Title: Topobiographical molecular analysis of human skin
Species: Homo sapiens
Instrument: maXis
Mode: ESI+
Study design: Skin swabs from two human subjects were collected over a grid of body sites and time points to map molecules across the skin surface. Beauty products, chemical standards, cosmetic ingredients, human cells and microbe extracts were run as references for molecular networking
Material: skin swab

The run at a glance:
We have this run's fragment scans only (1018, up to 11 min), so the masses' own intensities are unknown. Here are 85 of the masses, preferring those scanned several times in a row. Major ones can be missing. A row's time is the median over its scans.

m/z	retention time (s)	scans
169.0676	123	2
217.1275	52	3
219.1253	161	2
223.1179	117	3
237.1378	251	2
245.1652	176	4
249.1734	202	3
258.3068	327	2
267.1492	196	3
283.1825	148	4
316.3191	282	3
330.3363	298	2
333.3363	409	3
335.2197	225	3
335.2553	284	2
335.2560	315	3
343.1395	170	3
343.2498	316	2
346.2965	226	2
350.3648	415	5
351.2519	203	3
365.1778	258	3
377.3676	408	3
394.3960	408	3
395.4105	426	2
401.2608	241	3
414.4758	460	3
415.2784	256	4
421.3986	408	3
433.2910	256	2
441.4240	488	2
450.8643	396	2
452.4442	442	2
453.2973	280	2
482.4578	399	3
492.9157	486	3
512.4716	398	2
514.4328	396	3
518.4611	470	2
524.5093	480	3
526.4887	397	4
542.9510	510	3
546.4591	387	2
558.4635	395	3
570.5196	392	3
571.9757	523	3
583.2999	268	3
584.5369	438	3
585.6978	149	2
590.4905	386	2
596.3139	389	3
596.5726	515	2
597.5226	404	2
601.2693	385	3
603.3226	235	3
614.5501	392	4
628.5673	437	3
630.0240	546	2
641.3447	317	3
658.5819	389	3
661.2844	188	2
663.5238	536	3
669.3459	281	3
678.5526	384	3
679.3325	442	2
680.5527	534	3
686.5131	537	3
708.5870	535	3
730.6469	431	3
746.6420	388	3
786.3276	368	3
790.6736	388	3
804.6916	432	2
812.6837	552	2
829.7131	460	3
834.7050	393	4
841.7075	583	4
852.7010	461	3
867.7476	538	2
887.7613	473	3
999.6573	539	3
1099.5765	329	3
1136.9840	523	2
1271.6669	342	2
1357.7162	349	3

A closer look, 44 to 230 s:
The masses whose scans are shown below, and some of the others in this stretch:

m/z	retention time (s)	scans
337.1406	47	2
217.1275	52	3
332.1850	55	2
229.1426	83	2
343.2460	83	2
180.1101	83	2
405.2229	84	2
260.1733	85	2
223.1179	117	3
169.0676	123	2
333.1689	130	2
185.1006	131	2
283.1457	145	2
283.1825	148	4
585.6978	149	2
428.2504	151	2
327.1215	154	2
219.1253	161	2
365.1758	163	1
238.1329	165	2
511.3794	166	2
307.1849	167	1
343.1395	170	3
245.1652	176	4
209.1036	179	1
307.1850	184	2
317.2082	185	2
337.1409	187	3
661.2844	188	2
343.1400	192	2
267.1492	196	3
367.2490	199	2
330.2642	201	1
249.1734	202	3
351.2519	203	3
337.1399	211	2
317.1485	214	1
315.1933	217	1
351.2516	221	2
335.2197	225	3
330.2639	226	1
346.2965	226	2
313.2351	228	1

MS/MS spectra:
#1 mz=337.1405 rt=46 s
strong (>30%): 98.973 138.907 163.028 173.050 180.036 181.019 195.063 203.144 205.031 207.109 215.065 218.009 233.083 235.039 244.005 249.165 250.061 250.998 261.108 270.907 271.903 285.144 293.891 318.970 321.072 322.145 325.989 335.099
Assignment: Best ion formula, uncertain: C19H22NaO4+. Another ion of the same compound would help confirm this.

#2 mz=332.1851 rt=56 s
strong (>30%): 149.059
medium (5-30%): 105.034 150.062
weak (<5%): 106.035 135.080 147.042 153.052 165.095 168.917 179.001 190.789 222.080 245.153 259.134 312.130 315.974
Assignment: Best ion formula, uncertain: C19H26NO4+. Confidence 0.74. Class: Benzene and substituted derivatives. A better scan would help confirm this.

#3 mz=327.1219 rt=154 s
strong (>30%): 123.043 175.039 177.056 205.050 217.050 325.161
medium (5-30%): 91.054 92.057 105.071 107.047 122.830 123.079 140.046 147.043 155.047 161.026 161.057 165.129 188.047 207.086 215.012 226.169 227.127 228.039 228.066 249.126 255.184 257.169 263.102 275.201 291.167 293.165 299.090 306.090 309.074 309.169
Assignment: Neutral losses: C2H4 to 299.090. Best ion formula, uncertain: C19H19O5+. A better scan would help confirm this. Confidence 0.83.

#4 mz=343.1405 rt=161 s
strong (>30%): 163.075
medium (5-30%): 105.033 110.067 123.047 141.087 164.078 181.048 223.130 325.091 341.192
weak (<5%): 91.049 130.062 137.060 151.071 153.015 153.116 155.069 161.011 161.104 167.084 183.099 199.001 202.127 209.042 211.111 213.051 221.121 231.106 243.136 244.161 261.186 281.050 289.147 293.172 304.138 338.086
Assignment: Best ion formula, uncertain: C17H19N4O4+. A better scan would help confirm this. Confidence 0.78.

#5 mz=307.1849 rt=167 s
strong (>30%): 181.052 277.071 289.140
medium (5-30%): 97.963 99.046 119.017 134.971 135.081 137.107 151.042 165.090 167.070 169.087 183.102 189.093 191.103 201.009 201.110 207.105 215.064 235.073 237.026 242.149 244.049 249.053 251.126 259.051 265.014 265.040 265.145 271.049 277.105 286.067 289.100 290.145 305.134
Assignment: Best ion formula, uncertain: C16H28NaO4+. The call may need more than this one scan.

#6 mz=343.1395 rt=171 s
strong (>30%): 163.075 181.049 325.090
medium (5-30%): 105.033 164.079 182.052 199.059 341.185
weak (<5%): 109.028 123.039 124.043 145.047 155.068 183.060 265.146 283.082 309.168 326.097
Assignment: Best ion formula, uncertain: C17H19N4O4+. A better scan would help confirm this. Confidence 0.80.

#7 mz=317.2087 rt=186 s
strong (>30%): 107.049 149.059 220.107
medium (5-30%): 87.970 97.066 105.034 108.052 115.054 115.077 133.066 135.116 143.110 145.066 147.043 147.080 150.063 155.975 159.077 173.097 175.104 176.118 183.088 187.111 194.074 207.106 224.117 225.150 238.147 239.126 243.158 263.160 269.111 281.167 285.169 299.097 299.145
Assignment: Best ion formula, uncertain: C20H29O3+. A better scan would help confirm this. Confidence 0.69.
Chance of each structure for C20H28O3 [M+H]+: CC(C)c1cc(C=O)c(C2(C)CCCC(C)(C)C2C=O)cc1O: 24%; none of these: 76%

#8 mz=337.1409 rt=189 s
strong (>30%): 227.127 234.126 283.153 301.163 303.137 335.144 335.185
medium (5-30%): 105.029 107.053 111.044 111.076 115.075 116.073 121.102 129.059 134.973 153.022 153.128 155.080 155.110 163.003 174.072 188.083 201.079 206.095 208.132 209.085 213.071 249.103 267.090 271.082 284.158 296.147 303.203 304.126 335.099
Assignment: Best ion formula, uncertain: C19H22NaO4+. Another ion of the same compound would help confirm this.

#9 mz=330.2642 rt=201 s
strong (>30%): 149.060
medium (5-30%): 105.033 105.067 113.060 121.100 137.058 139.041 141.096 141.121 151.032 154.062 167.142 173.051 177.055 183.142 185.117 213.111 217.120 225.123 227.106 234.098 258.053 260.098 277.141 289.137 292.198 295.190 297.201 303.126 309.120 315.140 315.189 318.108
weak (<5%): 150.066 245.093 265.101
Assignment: Best ion formula, uncertain: C18H36NO4+. A better scan would help confirm this. Confidence 0.80.

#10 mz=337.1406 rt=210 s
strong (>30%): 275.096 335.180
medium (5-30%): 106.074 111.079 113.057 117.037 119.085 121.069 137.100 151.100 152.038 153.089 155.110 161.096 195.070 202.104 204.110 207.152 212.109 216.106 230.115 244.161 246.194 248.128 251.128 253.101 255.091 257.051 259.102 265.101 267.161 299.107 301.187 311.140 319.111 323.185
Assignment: Best ion formula, uncertain: C19H22NaO4+. Another ion of the same compound would help confirm this.

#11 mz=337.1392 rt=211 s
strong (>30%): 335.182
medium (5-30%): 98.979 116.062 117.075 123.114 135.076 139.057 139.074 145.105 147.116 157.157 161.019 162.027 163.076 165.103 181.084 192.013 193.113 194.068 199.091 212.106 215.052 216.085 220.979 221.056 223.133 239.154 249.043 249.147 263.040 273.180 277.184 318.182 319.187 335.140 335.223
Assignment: Best ion formula, uncertain: C19H22NaO4+. Another ion of the same compound would help confirm this.

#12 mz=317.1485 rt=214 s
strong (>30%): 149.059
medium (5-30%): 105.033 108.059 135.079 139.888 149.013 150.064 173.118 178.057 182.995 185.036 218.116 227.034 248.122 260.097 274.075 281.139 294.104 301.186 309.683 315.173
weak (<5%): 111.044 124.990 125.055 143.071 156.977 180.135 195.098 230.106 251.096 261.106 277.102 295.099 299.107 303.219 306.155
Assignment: C17H21N2O4+; most likely C17H20N2O4 as [M+H]+. No structure assigned. A better scan would help confirm this. Confidence 0.71.

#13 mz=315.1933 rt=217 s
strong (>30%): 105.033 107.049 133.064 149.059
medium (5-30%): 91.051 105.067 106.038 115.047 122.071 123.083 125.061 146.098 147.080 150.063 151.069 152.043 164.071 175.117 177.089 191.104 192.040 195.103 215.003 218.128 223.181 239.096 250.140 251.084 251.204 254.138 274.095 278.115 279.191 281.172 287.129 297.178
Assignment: Best ion formula, uncertain: C20H27O3+. Confidence 0.87.
Chance of each structure for C20H26O3 [M+H]+: Estradiol acetate, CC(=O)Oc1ccc2c(c1)CCC1C2CCC2(C)C(O)CCC12: 24%; none of these: 76%

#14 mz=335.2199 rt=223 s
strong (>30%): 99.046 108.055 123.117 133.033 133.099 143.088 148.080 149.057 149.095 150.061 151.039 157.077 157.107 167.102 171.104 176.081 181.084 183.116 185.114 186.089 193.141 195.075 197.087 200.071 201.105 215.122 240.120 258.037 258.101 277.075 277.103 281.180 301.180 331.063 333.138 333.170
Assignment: Best ion formula, uncertain: C20H31O4+. A better scan would help confirm this.

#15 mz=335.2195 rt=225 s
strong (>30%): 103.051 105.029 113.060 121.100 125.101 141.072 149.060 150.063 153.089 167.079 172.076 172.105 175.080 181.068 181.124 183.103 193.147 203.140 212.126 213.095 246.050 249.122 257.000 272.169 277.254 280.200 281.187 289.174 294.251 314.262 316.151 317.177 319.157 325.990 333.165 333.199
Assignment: Neutral losses: 3 H2O to 281.187. Best ion formula, uncertain: C20H31O4+. A better scan would help confirm this.

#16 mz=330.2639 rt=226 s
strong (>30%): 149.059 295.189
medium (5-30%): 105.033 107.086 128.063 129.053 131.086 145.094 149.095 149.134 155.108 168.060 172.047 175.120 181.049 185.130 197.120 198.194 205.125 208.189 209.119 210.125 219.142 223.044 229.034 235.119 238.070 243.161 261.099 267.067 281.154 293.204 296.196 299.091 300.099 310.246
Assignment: Best ion formula, uncertain: C18H36NO4+. Much of the strong signal is not assigned to this ion.

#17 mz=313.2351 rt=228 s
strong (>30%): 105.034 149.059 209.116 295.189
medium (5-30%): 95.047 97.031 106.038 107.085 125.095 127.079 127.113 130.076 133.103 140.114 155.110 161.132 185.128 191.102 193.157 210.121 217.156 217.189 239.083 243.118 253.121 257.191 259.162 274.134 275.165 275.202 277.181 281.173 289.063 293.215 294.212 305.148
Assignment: Best ion formula, uncertain: C18H33O4+. A better scan would help confirm this. Confidence 0.79.

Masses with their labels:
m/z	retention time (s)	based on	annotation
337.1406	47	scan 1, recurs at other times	tentatively C19H22NaO4+ (perhaps background, or a peak's tail)
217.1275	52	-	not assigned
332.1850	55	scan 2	tentatively C19H26NO4+
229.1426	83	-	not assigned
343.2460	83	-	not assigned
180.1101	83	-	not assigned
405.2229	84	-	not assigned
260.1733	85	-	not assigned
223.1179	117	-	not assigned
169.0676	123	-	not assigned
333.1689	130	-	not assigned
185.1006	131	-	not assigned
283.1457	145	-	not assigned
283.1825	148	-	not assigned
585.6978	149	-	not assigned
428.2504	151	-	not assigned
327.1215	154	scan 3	tentatively C19H19O5+
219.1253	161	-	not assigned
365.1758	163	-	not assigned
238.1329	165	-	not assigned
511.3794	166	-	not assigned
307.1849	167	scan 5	tentatively C16H28NaO4+
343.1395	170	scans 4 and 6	tentatively C17H19N4O4+
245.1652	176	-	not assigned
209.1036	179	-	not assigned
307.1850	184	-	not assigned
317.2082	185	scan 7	tentatively C20H29O3+
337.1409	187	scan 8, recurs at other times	tentatively C19H22NaO4+ (perhaps background, or a peak's tail)
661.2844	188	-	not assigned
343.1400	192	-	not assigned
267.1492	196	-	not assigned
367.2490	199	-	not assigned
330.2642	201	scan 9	tentatively C18H36NO4+
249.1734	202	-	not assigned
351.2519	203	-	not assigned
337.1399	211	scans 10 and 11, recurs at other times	tentatively C19H22NaO4+ (perhaps background, or a peak's tail)
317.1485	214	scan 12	probably C17H20N2O4 [M+H]+
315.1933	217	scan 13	tentatively C20H27O3+
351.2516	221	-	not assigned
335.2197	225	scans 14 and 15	tentatively C20H31O4+
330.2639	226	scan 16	tentatively C18H36NO4+ (the spectrum may be mixed)
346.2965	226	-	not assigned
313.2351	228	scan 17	tentatively C18H33O4+